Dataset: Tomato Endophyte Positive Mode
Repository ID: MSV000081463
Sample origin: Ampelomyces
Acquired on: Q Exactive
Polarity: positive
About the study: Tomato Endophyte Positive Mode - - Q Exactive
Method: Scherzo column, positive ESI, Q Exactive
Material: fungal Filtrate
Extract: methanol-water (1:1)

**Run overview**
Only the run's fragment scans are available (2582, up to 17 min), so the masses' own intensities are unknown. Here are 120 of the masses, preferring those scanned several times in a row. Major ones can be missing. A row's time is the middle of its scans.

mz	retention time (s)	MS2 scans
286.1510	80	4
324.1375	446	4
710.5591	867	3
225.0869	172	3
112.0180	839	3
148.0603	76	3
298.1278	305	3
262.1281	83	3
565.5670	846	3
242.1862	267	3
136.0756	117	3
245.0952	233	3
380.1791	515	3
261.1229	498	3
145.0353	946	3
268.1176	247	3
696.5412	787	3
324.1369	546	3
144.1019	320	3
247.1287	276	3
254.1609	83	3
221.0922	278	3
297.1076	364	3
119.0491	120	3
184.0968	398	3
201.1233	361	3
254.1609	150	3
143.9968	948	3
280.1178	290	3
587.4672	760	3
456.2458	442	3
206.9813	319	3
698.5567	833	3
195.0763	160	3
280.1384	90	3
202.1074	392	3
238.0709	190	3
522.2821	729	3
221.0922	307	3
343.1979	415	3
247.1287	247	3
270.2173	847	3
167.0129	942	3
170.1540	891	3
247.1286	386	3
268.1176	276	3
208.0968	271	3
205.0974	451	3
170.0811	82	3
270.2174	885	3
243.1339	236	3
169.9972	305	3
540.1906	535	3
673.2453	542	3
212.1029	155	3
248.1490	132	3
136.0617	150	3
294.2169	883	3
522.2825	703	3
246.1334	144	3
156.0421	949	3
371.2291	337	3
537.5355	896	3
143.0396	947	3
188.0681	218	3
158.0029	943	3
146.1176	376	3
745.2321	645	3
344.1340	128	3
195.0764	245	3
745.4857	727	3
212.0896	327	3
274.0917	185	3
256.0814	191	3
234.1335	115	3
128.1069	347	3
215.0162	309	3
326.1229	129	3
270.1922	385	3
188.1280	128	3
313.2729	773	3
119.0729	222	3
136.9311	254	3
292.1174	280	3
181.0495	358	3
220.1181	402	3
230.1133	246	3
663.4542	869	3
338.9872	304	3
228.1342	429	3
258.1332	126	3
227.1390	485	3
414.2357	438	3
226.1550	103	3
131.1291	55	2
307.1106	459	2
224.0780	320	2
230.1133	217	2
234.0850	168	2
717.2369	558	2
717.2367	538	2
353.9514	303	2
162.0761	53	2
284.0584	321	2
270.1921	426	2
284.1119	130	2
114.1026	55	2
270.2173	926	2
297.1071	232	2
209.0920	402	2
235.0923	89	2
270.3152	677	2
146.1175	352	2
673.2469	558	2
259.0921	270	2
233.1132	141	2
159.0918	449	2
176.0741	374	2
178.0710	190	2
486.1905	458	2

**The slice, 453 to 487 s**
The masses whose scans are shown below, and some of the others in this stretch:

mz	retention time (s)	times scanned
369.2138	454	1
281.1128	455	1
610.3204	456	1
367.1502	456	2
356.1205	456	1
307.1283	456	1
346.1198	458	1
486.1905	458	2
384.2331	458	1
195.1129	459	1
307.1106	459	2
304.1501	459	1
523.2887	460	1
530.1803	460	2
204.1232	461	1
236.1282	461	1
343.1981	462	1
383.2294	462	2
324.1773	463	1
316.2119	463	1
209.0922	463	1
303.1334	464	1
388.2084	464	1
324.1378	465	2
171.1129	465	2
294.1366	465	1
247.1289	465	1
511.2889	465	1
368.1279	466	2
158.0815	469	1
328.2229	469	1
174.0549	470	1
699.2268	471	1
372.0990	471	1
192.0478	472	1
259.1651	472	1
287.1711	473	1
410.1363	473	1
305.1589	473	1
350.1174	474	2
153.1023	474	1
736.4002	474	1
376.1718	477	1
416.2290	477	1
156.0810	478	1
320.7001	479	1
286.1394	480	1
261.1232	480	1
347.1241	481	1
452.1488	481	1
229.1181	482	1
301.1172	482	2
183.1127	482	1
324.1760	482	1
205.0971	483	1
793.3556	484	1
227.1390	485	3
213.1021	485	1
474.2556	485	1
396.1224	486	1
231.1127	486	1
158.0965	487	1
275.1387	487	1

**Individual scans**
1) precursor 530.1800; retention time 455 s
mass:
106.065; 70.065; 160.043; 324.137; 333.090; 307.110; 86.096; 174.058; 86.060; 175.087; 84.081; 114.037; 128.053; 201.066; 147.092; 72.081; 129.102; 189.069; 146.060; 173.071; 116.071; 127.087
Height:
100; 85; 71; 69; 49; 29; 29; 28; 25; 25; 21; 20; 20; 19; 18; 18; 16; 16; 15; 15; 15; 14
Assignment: C22H32N3O10S+; most likely C22H31N3O10S as [M+H]+. No structure assigned. (p = 0.94).
Fragment ions: 70.065: C4H8N+ | 72.081: C4H10N+ | 84.081: C5H10N+ | 86.060: C4H8NO+ | 86.096: C5H12N+ | 106.065: C7H8N+ | 114.037: C5H8NS+ | 116.071: C5H10NO2+ | 127.087: C6H11N2O+ | 128.053: C6H10NS+ | 129.102: C6H13N2O+ | 146.060: C9H8NO+ | 147.092: C9H11N2+ | 160.043: C6H10NO2S+ | 173.071: C10H9N2O+ | 174.058: C7H12NO2S+ | 175.087: C10H11N2O+ | 201.066: C11H9N2O2+ | 307.110: C15H19N2O3S+ | 324.137: C15H22N3O3S+ | 333.090: C16H17N2O4S+
Ranked candidates for C22H31N3O10S [M+H]+: CC1(C)SC(C(NC(=O)C(N)c2ccccc2)C(=O)OC2OC(CO)C(O)C(O)C2O)NC1C(=O)O (in silico): 0.15 | something else: 0.85

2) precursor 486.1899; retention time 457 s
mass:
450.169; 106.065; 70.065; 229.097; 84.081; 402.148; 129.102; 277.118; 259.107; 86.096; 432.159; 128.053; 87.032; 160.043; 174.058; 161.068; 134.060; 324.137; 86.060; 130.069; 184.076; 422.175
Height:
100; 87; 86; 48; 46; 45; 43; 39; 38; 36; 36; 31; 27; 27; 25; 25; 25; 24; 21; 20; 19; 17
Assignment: Mass differences fit 2 H2O to 450.169, 3 H2O to 432.159, CH2O2 + H2O to 422.175, C6H10O5 to 324.137. Candidate ion formulas, none certain: C21H32N3O8S+, score 0.58. If right, neutral C21H31N3O8S, [M+H]+. Under C21H32N3O8S+: peaks explained: 450.169 C21H28N3O6S+, 432.159 C21H26N3O5S+, 422.175 C20H28N3O5S+, 402.148 C20H24N3O4S+, 324.137 C15H22N3O3S+, 277.118 C14H17N2O4+, 259.107 C14H15N2O3+, 229.097 C13H13N2O2+, 174.058 C7H12NO2S+, 160.043 C6H10NO2S+, 134.060 C8H8NO+, 130.069 C6H12NS+, 129.102 C6H13N2O+, 128.053 C6H10NS+, 106.065 C7H8N+, 86.096 C5H12N+, 86.060 C4H8NO+, 84.081 C5H10N+, 70.065 C4H8N+.

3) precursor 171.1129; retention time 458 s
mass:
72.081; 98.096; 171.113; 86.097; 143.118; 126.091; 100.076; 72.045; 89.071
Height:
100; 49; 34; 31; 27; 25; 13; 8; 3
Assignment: Ion formula C8H15N2O2+; adduct and structure open. (p = 1.00).
Fragment ions: 72.045: C3H6NO+ (C5H9NO lost) | 72.081: C4H10N+ (C4H5NO2 lost) | 86.097: C5H12N+ (C3H3NO2 lost) | 98.096: C6H12N+ (C2H3NO2 lost) | 100.076: C5H10NO+ (C3H5NO lost) | 126.091: C7H12NO+ (CH3NO lost) | 143.118: C7H15N2O+ (CO lost) | 171.113: C8H15N2O2+ precursor

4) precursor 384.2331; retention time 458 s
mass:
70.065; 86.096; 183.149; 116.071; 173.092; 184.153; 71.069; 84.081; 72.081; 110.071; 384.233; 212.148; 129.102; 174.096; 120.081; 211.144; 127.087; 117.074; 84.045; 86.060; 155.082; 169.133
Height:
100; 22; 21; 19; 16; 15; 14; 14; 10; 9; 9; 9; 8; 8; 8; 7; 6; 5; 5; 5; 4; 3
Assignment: Tentative composition C18H31N4O5+. The selected precursor is its M+1 isotope peak. (p = 0.56)

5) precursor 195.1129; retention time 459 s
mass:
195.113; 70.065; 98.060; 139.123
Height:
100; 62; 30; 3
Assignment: Ion formula C10H15N2O2+; adduct and structure open. (p = 1.00).
Fragment ions: 70.065: C4H8N+ | 98.060: C5H8NO+ (C5H7NO lost) | 139.123: C8H15N2+ (C2O2 lost) | 195.113: C10H15N2O2+ precursor

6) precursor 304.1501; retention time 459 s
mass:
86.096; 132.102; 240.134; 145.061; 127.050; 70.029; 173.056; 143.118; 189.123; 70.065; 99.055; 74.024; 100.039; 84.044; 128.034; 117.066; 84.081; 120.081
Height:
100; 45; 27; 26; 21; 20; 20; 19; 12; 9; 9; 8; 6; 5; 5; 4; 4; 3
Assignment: C12H22N3O6+; most likely C12H21N3O6 as [M+H]+. No structure assigned. (p = 0.98).
Fragment ions: 70.029: C3H4NO+ | 70.065: C4H8N+ | 74.024: C2H4NO2+ | 84.044: C4H6NO+ | 86.096: C5H12N+ | 99.055: C4H7N2O+ | 100.039: C4H6NO2+ | 117.066: C4H9N2O2+ | 127.050: C5H7N2O2+ | 128.034: C5H6NO3+ | 132.102: C6H14NO2+ | 143.118: C7H15N2O+ | 145.061: C5H9N2O3+ | 173.056: C6H9N2O4+ | 189.123: C8H17N2O3+ | 240.134: C11H18N3O3+ (CH2O2 + H2O lost)
Ranked candidates for C12H21N3O6 [M+H]+: Asp-Gly-Leu, CC(C)CC(NC(=O)CNC(=O)C(N)CC(=O)O)C(=O)O: 0.16 | Asp-Gly-Ile, CCC(C)C(NC(=O)CNC(=O)C(N)CC(=O)O)C(=O)O: 0.09 | something else: 0.75

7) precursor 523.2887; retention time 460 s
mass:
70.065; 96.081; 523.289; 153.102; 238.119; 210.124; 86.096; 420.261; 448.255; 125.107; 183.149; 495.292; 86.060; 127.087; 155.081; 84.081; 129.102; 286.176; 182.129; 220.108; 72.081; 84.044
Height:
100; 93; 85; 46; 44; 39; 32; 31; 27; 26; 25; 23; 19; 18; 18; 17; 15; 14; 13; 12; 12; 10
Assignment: Fragments with one fitting formula: 155.081 C7H11N2O2+, 153.102 C8H13N2O+, 129.102 C6H13N2O+, 127.087 C6H11N2O+, 125.107 C7H13N2+, 96.081 C6H10N+, 86.096 C5H12N+, 86.060 C4H8NO+, 84.081 C5H10N+, 84.044 C4H6NO+, 72.081 C4H10N+, 70.065 C4H8N+.

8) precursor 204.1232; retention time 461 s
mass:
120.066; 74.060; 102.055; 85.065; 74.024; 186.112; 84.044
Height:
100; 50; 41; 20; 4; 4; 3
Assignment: Ion formula C9H18NO4+; adduct and structure open. (p = 1.00). Class: Carboxylic acids and derivatives.
Fragment ions: 74.024: C2H4NO2+ | 74.060: C3H8NO+ | 85.065: C5H9O+ | 102.055: C4H8NO2+ | 120.066: C4H10NO3+ (C5H8O lost)

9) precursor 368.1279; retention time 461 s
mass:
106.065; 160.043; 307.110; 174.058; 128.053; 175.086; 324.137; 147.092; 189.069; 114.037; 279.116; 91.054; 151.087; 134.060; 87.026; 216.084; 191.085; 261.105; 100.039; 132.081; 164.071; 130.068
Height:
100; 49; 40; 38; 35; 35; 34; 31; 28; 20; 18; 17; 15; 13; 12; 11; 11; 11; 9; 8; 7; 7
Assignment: C16H22N3O5S+; most likely C16H21N3O5S as [M+H]+. No structure assigned. (p = 0.94).
Fragment ions: 87.026: C4H7S+ | 91.054: C7H7+ | 100.039: C4H6NO2+ | 106.065: C7H8N+ | 114.037: C5H8NS+ | 128.053: C6H10NS+ | 130.068: C6H12NS+ | 132.081: C9H10N+ | 134.060: C8H8NO+ | 147.092: C9H11N2+ | 151.087: C8H11N2O+ | 160.043: C6H10NO2S+ | 164.071: C9H10NO2+ | 174.058: C7H12NO2S+ | 175.086: C10H11N2O+ | 216.084: C13H14NS+ | 261.105: C14H17N2OS+ | 279.116: C14H19N2O2S+ (C2H3NO3 lost) | 307.110: C15H19N2O3S+ (CH3NO2 lost) | 324.137: C15H22N3O3S+ (CO2 lost)
Ranked candidates for C16H21N3O5S [M+H]+: CC1(C)SC(C(NC(=O)C(N)c2ccccc2)C(=O)O)NC1C(=O)O: 0.48 | something else: 0.52

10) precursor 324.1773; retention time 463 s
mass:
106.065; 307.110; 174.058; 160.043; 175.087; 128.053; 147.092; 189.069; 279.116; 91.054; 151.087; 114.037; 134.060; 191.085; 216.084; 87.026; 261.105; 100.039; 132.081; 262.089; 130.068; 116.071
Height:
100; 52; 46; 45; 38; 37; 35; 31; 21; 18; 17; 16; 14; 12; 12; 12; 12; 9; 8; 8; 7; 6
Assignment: Tentative composition C15H27NNaO5+. This ion alone may not settle the call. Much of the strong signal is not assigned to this ion.

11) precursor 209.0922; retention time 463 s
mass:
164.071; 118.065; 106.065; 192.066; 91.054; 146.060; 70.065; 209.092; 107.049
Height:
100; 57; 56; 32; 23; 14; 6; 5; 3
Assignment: [M+H]+ of C10H12N2O3; a weak lead is 2-[[(2S)-2-amino-2-phenylacetyl]amino]acetic acid, NC(C(=O)NCC(=O)O)c1ccccc1 or something close to it. (p = 0.52).
Fragment ions: 70.065: C4H8N+ | 91.054: C7H7+ | 106.065: C7H8N+ | 118.065: C8H8N+ (C2H5NO3 lost) | 146.060: C9H8NO+ (CH5NO2 lost) | 164.071: C9H10NO2+ (CH3NO lost) | 192.066: C10H10NO3+ (NH3 lost) | 209.092: C10H13N2O3+ precursor

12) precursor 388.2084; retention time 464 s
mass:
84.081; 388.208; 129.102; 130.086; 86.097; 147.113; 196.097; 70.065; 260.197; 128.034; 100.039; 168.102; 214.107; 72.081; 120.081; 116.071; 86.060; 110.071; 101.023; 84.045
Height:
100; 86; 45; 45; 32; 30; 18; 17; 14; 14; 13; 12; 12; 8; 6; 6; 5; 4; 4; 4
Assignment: C17H30N3O7+; most likely C17H29N3O7 as [M+H]+. No structure assigned. (p = 0.99).
Fragment ions: 70.065: C4H8N+ | 72.081: C4H10N+ | 84.045: C4H6NO+ | 84.081: C5H10N+ | 86.060: C4H8NO+ | 86.097: C5H12N+ | 100.039: C4H6NO2+ | 101.023: C4H5O3+ | 110.071: C5H8N3+ | 116.071: C5H10NO2+ | 120.081: C8H10N+ | 128.034: C5H6NO3+ | 129.102: C6H13N2O+ | 130.086: C6H12NO2+ | 147.113: C6H15N2O2+ | 168.102: C9H14NO2+ | 196.097: C10H14NO3+ | 214.107: C10H16NO4+ | 260.197: C12H26N3O3+ | 388.208: C17H30N3O7+ precursor
Ranked candidates for C17H29N3O7 [M+H]+: CCC(C)C(NC(=O)C(=O)CCC(=O)O)C(=O)NC(CCCCN)C(=O)O (in silico): 0.06 | CC(C)CC(NC(=O)C(=O)CCC(=O)O)C(=O)NC(CCCCN)C(=O)O (in silico): 0.04 | something else: 0.90

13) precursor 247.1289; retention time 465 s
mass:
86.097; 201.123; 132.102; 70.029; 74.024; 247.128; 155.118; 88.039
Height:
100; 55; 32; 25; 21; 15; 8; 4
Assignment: C10H19N2O5+; most likely C10H18N2O5 as [M+H]+. No structure assigned. (p = 0.99).
Fragment ions: 70.029: C3H4NO+ | 74.024: C2H4NO2+ | 86.097: C5H12N+ | 132.102: C6H14NO2+ | 155.118: C8H15N2O+ (C2H4O4 lost) | 201.123: C9H17N2O3+ (CH2O2 lost) | 247.128: C10H19N2O5+ precursor
Ranked candidates for C10H18N2O5 [M+H]+: beta-Aspartylleucine, CC(C)CC(NC(=O)CC(N)C(=O)O)C(=O)O: 0.43 | Asp-Ile, CCC(C)C(NC(=O)C(N)CC(=O)O)C(=O)O: 0.03 | something else: 0.54

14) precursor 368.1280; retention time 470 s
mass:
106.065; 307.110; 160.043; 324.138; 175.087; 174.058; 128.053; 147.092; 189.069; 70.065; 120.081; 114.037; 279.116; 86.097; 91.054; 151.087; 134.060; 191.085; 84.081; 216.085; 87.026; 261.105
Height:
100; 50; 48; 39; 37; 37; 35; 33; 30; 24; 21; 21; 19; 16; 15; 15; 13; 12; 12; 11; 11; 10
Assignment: [M+H]+ of C16H21N3O5S; a weak lead is CC1(C)SC(C(NC(=O)C(N)c2ccccc2)C(=O)O)NC1C(=O)O or something close to it. (p = 0.59).
Fragment ions: 70.065: C4H8N+ | 84.081: C5H10N+ | 86.097: C5H12N+ | 87.026: C4H7S+ | 91.054: C7H7+ | 106.065: C7H8N+ | 114.037: C5H8NS+ | 120.081: C8H10N+ | 128.053: C6H10NS+ | 134.060: C8H8NO+ | 147.092: C9H11N2+ | 151.087: C8H11N2O+ | 160.043: C6H10NO2S+ | 174.058: C7H12NO2S+ | 175.087: C10H11N2O+ | 216.085: C13H14NS+ | 261.105: C14H17N2OS+ | 279.116: C14H19N2O2S+ (C2H3NO3 lost) | 307.110: C15H19N2O3S+ (CH3NO2 lost) | 324.138: C15H22N3O3S+ (CO2 lost)

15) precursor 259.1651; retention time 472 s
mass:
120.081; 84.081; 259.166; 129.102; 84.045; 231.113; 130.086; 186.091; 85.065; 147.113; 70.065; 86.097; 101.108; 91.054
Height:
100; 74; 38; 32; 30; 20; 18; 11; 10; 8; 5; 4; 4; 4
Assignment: Tentative composition C12H23N2O4+. The call may need more than this one scan. (p = 0.79).
Fragment ions: 70.065: C4H8N+ | 84.045: C4H6NO+ | 84.081: C5H10N+ | 85.065: C5H9O+ | 86.097: C5H12N+ | 101.108: C5H13N2+ | 120.081: C8H10N+ | 129.102: C6H13N2O+ | 130.086: C6H12NO2+ | 147.113: C6H15N2O2+ | 259.166: C12H23N2O4+ precursor

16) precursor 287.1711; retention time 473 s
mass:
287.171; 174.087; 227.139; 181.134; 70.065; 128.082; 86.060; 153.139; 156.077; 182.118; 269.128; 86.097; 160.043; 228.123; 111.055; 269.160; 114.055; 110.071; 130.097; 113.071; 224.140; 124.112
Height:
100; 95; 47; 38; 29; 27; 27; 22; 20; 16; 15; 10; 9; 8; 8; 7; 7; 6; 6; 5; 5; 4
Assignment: C12H23N4O4+; most likely C12H22N4O4 as [M+H]+. No structure assigned. (p = 0.96).
Fragment ions: 70.065: C4H8N+ | 86.060: C4H8NO+ | 86.097: C5H12N+ | 110.071: C5H8N3+ | 111.055: C5H7N2O+ | 113.071: C5H9N2O+ | 114.055: C5H8NO2+ | 124.112: C8H14N+ | 128.082: C5H10N3O+ | 130.097: C5H12N3O+ | 153.139: C9H17N2+ | 156.077: C6H10N3O2+ | 174.087: C6H12N3O3+ | 181.134: C10H17N2O+ | 182.118: C10H16NO2+ | 224.140: C11H18N3O2+ (CH5NO2 lost) | 227.139: C11H19N2O3+ (CH4N2O lost) | 228.123: C11H18NO4+ (CH5N3 lost) | 269.160: C12H21N4O3+ (H2O lost) | 287.171: C12H23N4O4+ precursor

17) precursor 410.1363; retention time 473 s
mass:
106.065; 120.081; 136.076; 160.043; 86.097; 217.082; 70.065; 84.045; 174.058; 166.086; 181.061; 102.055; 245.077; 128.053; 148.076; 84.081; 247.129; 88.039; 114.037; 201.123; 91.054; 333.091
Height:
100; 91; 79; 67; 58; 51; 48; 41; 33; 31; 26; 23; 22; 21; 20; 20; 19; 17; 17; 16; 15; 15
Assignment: C18H24N3O6S+; most likely C18H23N3O6S as [M+H]+. No structure assigned. A better scan would help confirm this. (p = 0.85).
Fragment ions: 70.065: C4H8N+ | 84.045: C4H6NO+ | 84.081: C5H10N+ | 86.097: C5H12N+ | 88.039: C3H6NO2+ | 91.054: C7H7+ | 102.055: C4H8NO2+ | 106.065: C7H8N+ | 114.037: C5H8NS+ | 120.081: C8H10N+ | 128.053: C6H10NS+ | 136.076: C8H10NO+ | 148.076: C9H10NO+ | 160.043: C6H10NO2S+ | 166.086: C9H12NO2+ | 174.058: C7H12NO2S+ | 181.061: C8H9N2O3+ | 201.123: C9H17N2O3+ | 217.082: C8H13N2O5+ | 245.077: C9H13N2O6+ | 247.129: C10H19N2O5+ | 333.091: C16H17N2O4S+ (C2H7NO2 lost)

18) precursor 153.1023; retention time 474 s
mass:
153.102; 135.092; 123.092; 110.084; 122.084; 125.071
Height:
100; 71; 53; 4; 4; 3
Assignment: C8H13N2O+; most likely C8H12N2O as [M+H]+. No structure assigned. (p = 0.96).
Fragment ions: 123.092: C7H11N2+ (CH2O lost) | 135.092: C8H11N2+ (H2O lost) | 153.102: C8H13N2O+ precursor

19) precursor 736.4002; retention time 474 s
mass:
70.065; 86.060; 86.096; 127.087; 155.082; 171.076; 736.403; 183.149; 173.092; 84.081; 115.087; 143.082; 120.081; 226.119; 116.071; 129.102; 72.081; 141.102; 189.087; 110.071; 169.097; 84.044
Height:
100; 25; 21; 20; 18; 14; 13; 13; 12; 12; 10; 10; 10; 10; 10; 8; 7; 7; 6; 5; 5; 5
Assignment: Fragments with one fitting formula: 173.092 C7H13N2O3+, 171.076 C7H11N2O3+, 169.097 C8H13N2O2+, 155.082 C7H11N2O2+, 143.082 C6H11N2O2+, 141.102 C7H13N2O+, 129.102 C6H13N2O+, 127.087 C6H11N2O+, 120.081 C8H10N+, 116.071 C5H10NO2+, 115.087 C5H11N2O+, 110.071 C5H8N3+, 86.096 C5H12N+, 86.060 C4H8NO+, 84.081 C5H10N+, 84.044 C4H6NO+, 72.081 C4H10N+, 70.065 C4H8N+. Candidate ion formulas, none certain: C37H58N3O12+, score 0.08.

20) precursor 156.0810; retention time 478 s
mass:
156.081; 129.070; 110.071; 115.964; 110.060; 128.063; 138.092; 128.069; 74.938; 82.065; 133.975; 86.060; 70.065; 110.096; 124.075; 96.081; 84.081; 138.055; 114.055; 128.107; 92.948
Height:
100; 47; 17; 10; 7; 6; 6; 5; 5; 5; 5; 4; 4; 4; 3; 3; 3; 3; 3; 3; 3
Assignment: Tentative composition C11H10N+.

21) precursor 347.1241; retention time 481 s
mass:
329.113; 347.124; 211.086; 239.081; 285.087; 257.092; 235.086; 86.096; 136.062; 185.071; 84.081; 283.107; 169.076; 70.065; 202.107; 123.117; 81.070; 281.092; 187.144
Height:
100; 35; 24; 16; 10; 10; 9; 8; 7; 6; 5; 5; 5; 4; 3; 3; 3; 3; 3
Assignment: C17H19N2O6+; most likely C17H18N2O6 as [M+H]+. No structure assigned. (p = 0.84).
Fragment ions: 70.065: C4H8N+ | 84.081: C5H10N+ | 86.096: C5H12N+ | 169.076: C11H9N2+ | 185.071: C11H9N2O+ | 211.086: C13H11N2O+ | 235.086: C15H11N2O+ | 239.081: C14H11N2O2+ | 257.092: C14H13N2O3+ (C3H6O3 lost) | 283.107: C16H15N2O3+ (CH2O2 + H2O lost) | 285.087: C15H13N2O4+ (C2H6O2 lost) | 329.113: C17H17N2O5+ (H2O lost) | 347.124: C17H19N2O6+ precursor

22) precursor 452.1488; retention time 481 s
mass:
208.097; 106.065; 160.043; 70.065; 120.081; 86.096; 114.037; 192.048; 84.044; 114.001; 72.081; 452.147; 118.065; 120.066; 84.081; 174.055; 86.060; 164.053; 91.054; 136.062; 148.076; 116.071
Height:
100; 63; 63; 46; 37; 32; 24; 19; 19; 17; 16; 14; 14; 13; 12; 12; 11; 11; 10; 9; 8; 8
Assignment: Candidate ion formulas, none certain: C20H26N3O7S+, score 0.83. If right, neutral C20H25N3O7S, [M+H]+. Under C20H26N3O7S+: fragment formulas: 208.097 C11H14NO3+, 192.048 C10H10NOS+, 174.055 C10H8NO2+, 164.053 C9H10NS+, 160.043 C6H10NO2S+, 148.076 C9H10NO+, 120.081 C8H10N+, 120.066 C4H10NO3+, 118.065 C8H8N+, 116.071 C5H10NO2+, 114.037 C5H8NS+, 114.001 C4H4NOS+, 106.065 C7H8N+, 91.054 C7H7+, 86.096 C5H12N+, 86.060 C4H8NO+, 84.081 C5H10N+, 84.044 C4H6NO+, 72.081 C4H10N+, 70.065 C4H8N+. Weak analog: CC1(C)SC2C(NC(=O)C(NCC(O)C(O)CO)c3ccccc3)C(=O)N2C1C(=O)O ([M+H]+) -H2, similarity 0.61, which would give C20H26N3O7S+.

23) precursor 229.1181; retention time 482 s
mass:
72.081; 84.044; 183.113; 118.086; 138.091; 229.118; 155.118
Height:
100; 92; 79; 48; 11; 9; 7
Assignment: Ion formula C10H17N2O4+; adduct and structure open. (p = 1.00). Class: Carboxylic acids and derivatives.
Fragment ions: 72.081: C4H10N+ | 84.044: C4H6NO+ | 118.086: C5H12NO2+ | 138.091: C8H12NO+ (C2H5NO3 lost) | 155.118: C8H15N2O+ (C2H2O3 lost) | 183.113: C9H15N2O2+ (CH2O2 lost) | 229.118: C10H17N2O4+ precursor
Ranked candidates for C10H16N2O4 [M+H]+: Pyroglutamylvaline, CC(C)C(NC(=O)C1CCC(=O)N1)C(=O)O: 0.29 | 3-(3,6-dioxo-5-propan-2-ylpiperazin-2-yl)propanoic acid, CC(C)C1NC(=O)C(CCC(=O)O)NC1=O: 0.07 | something else: 0.64

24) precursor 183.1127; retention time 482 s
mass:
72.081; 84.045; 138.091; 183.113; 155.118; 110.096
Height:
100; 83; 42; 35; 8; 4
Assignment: Ion formula C9H15N2O2+; adduct and structure open. Possibly formed in the source. (p = 0.99).
Fragment ions: 72.081: C4H10N+ | 84.045: C4H6NO+ (C5H9NO lost) | 138.091: C8H12NO+ (CH3NO lost) | 155.118: C8H15N2O+ (CO lost) | 183.113: C9H15N2O2+ precursor

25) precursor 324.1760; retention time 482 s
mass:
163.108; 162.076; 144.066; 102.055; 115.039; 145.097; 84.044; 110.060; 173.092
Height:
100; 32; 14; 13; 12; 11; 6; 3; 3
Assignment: C12H26N3O7+; most likely C12H25N3O7 as [M+H]+. No structure assigned. (p = 0.99).
Fragment ions: 84.044: C4H6NO+ | 102.055: C4H8NO2+ | 115.039: C5H7O3+ | 144.066: C6H10NO3+ | 145.097: C6H13N2O2+ | 162.076: C6H12NO4+ | 163.108: C6H15N2O3+
Ranked candidates for C12H25N3O7 [M+H]+: 4-O-(6-Amino-6-deoxy-glucopyranosyl)-2-deoxy-streptamine, NCC1OC(OC2C(N)CC(N)C(O)C2O)C(O)C(O)C1O: 0.27 | Paromamine, NC1CC(N)C(OC2OC(CO)C(O)C(O)C2N)C(O)C1O: 0.21 | Tobramycin, fragment AB or degraded, NC1CC(N)C(OC2OC(CO)C(O)C(N)C2O)C(O)C1O: 0.10 | something else: 0.42

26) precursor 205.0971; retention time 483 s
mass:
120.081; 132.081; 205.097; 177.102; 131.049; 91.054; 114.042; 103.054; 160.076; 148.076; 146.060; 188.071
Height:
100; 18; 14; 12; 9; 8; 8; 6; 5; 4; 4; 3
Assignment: Ion formula C11H13N2O2+; adduct and structure open. (p = 1.00).
Fragment ions: 91.054: C7H7+ | 103.054: C8H7+ | 120.081: C8H10N+ (C3H3NO2 lost) | 131.049: C9H7O+ (C2H6N2O lost) | 132.081: C9H10N+ (C2H3NO2 lost) | 148.076: C9H10NO+ (C2H3NO lost) | 160.076: C10H10NO+ (CH3NO lost) | 177.102: C10H13N2O+ (CO lost) | 205.097: C11H13N2O2+ precursor

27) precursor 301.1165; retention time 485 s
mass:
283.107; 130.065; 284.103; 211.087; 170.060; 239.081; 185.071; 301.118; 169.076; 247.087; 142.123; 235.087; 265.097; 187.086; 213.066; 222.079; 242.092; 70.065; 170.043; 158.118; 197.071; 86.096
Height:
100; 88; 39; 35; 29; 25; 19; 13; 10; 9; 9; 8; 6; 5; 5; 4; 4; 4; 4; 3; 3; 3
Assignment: Reads as metal adduct ion. (p = 0.53)

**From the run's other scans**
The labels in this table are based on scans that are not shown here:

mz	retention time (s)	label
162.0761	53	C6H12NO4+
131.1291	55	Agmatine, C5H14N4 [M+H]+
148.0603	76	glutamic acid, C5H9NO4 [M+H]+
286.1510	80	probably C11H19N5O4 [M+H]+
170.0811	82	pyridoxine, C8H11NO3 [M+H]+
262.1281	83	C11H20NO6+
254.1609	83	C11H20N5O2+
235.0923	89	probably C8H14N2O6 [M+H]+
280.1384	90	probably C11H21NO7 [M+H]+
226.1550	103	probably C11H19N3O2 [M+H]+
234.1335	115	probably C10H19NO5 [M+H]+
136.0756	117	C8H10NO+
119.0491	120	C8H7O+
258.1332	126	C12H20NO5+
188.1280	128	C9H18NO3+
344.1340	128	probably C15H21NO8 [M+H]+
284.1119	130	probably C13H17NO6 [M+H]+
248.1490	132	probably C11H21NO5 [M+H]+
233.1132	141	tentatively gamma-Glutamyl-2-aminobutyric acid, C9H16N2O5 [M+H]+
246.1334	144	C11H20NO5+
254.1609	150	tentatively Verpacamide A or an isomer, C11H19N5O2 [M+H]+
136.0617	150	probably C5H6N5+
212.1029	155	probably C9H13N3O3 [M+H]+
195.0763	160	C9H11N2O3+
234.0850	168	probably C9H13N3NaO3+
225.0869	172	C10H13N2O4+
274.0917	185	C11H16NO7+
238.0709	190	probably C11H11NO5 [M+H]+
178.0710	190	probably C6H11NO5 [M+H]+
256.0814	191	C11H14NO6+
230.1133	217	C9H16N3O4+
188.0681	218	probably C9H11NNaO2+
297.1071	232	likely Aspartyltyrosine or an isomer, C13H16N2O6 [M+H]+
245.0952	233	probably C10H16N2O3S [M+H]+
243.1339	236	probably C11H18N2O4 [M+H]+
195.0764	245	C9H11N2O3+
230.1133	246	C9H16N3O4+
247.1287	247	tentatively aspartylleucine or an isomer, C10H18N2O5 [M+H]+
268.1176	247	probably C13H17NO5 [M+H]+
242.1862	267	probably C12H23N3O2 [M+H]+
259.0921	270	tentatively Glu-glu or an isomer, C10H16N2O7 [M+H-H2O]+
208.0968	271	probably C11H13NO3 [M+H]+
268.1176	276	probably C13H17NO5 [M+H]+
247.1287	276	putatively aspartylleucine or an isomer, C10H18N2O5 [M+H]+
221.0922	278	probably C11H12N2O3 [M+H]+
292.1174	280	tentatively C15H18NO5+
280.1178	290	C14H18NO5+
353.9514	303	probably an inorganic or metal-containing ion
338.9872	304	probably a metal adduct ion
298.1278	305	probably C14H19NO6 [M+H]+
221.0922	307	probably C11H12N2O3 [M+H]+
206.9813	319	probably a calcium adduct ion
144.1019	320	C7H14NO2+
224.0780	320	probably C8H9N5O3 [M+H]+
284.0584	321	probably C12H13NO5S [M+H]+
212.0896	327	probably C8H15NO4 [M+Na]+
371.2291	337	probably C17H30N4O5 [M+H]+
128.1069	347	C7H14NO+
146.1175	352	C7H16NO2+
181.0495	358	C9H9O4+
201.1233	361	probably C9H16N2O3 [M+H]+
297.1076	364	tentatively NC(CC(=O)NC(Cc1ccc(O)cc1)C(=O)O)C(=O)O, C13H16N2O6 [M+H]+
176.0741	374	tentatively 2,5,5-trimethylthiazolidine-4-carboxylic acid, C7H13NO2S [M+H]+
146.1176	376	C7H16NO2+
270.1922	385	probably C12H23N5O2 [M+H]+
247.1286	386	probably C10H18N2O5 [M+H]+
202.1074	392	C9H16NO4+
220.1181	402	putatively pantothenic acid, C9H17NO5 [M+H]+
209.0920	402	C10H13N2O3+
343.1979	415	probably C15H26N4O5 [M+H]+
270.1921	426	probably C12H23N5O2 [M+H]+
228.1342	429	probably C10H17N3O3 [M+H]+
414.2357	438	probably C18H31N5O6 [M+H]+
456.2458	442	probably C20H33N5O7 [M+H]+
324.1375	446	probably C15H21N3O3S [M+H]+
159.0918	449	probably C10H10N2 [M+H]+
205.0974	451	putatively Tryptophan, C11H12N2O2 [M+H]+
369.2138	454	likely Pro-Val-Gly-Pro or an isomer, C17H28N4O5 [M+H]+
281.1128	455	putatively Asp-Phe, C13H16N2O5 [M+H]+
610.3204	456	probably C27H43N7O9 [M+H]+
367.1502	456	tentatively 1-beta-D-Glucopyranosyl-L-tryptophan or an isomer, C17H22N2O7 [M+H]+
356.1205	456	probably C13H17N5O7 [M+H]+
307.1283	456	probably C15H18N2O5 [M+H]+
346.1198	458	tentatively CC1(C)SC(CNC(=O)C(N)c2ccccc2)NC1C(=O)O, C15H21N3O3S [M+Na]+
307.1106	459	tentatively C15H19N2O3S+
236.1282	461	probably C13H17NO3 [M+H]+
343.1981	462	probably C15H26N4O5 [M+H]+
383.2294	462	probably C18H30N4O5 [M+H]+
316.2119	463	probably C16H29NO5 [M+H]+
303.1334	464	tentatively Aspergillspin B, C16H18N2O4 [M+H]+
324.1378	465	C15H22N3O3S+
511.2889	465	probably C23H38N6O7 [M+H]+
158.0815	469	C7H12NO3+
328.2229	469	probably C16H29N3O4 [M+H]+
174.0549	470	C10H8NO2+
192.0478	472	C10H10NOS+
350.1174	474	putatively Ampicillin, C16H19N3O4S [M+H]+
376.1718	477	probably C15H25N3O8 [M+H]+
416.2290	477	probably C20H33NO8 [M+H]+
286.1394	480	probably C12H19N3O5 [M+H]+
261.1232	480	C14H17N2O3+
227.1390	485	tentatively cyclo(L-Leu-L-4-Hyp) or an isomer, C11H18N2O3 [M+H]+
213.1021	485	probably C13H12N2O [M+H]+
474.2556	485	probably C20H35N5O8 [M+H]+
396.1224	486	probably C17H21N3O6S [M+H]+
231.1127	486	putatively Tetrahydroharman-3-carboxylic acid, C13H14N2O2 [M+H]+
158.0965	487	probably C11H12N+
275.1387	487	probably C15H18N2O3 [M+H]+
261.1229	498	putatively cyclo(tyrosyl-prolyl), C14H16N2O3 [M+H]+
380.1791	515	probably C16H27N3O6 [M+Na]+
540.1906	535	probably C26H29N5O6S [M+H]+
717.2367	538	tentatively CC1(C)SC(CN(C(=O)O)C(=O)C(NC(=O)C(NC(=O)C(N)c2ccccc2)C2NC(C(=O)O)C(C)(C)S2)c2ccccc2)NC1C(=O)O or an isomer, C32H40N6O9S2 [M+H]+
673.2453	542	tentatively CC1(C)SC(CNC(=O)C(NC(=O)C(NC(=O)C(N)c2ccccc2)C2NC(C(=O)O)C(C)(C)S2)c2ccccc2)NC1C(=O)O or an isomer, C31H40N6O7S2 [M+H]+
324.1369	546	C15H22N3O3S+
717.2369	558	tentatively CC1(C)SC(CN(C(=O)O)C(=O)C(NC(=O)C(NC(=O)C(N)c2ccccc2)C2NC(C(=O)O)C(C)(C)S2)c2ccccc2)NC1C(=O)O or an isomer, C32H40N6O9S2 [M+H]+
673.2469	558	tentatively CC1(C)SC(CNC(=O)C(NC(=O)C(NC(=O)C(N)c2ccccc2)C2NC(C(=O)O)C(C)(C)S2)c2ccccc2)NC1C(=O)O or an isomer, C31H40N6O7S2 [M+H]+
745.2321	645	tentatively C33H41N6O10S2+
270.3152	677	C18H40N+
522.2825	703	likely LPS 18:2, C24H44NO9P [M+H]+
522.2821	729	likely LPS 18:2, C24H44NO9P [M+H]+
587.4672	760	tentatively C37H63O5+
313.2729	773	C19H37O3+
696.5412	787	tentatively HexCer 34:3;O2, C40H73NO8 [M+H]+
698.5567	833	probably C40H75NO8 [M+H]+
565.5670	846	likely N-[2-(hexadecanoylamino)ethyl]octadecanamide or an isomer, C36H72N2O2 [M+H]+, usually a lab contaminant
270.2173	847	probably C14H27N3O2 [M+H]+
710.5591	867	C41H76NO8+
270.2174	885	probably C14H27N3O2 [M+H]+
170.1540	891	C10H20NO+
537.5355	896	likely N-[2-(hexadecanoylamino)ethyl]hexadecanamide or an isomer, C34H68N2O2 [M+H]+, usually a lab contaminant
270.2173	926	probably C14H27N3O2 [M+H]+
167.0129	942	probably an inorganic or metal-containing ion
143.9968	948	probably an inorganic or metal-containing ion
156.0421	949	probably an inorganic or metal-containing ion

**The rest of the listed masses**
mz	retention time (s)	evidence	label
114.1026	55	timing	probably [M+H-NH3]+ of the molecule that gives 131.1291 (Agmatine)
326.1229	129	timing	probably [M+H-H2O]+ of the molecule that gives 344.1340 (C15H21NO8)
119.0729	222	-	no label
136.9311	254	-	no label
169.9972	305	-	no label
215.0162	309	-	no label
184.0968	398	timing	probably [M+H-2H2O]+ of the molecule that gives 220.1181 (putatively pantothenic acid)
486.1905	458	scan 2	no label
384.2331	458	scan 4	perhaps an isotope peak of C18H31N4O5+
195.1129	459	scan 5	C10H15N2O2+
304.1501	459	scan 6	probably C12H21N3O6 [M+H]+
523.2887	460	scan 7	no label
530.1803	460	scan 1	probably C22H31N3O10S [M+H]+
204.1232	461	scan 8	C9H18NO4+
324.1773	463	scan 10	tentatively C15H27NNaO5+ (the spectrum may be mixed)
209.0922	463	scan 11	tentatively 2-[[(2S)-2-amino-2-phenylacetyl]amino]acetic acid or an isomer, C10H12N2O3 [M+H]+
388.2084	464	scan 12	probably C17H29N3O7 [M+H]+
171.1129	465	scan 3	C8H15N2O2+
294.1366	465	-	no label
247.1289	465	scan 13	probably C10H18N2O5 [M+H]+
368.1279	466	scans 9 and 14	tentatively CC1(C)SC(C(NC(=O)C(N)c2ccccc2)C(=O)O)NC1C(=O)O or an isomer, C16H21N3O5S [M+H]+
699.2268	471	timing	probably [2M+H]+ of the molecule that gives 350.1174 (putatively Ampicillin)
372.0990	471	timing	probably [M+Na]+ of the molecule that gives 350.1174 (putatively Ampicillin)
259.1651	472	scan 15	tentatively C12H23N2O4+
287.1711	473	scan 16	probably C12H22N4O4 [M+H]+
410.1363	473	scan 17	probably C18H23N3O6S [M+H]+
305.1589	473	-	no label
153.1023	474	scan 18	probably C8H12N2O [M+H]+
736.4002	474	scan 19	no label
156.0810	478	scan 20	tentatively C11H10N+
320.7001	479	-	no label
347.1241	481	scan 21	probably C17H18N2O6 [M+H]+
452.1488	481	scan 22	no label
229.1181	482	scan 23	C10H17N2O4+
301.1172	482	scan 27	probably a metal adduct ion
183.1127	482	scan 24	C9H15N2O2+
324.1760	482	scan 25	probably C12H25N3O7 [M+H]+
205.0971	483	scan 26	C11H13N2O2+
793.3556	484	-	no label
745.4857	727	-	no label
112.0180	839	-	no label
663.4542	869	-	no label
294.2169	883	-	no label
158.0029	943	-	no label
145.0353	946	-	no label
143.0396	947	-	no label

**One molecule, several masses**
- At 55 s, 2 masses probably come from one molecule, Agmatine (C5H14N4): 131.1291 [M+H]+ and 114.1026 [M+H-NH3]+.
- At 128 s, 2 masses probably come from one molecule, C15H21NO8: 344.1340 [M+H]+ and 326.1229 [M+H-H2O]+.
- At 402 s, 2 masses probably come from one molecule, putatively pantothenic acid (C9H17NO5): 220.1181 [M+H]+ and 184.0968 [M+H-2H2O]+.
- At 474 s, 3 masses probably come from one molecule, putatively Ampicillin (C16H19N3O4S): 350.1174 [M+H]+, 372.0990 [M+Na]+ and 699.2268 [2M+H]+.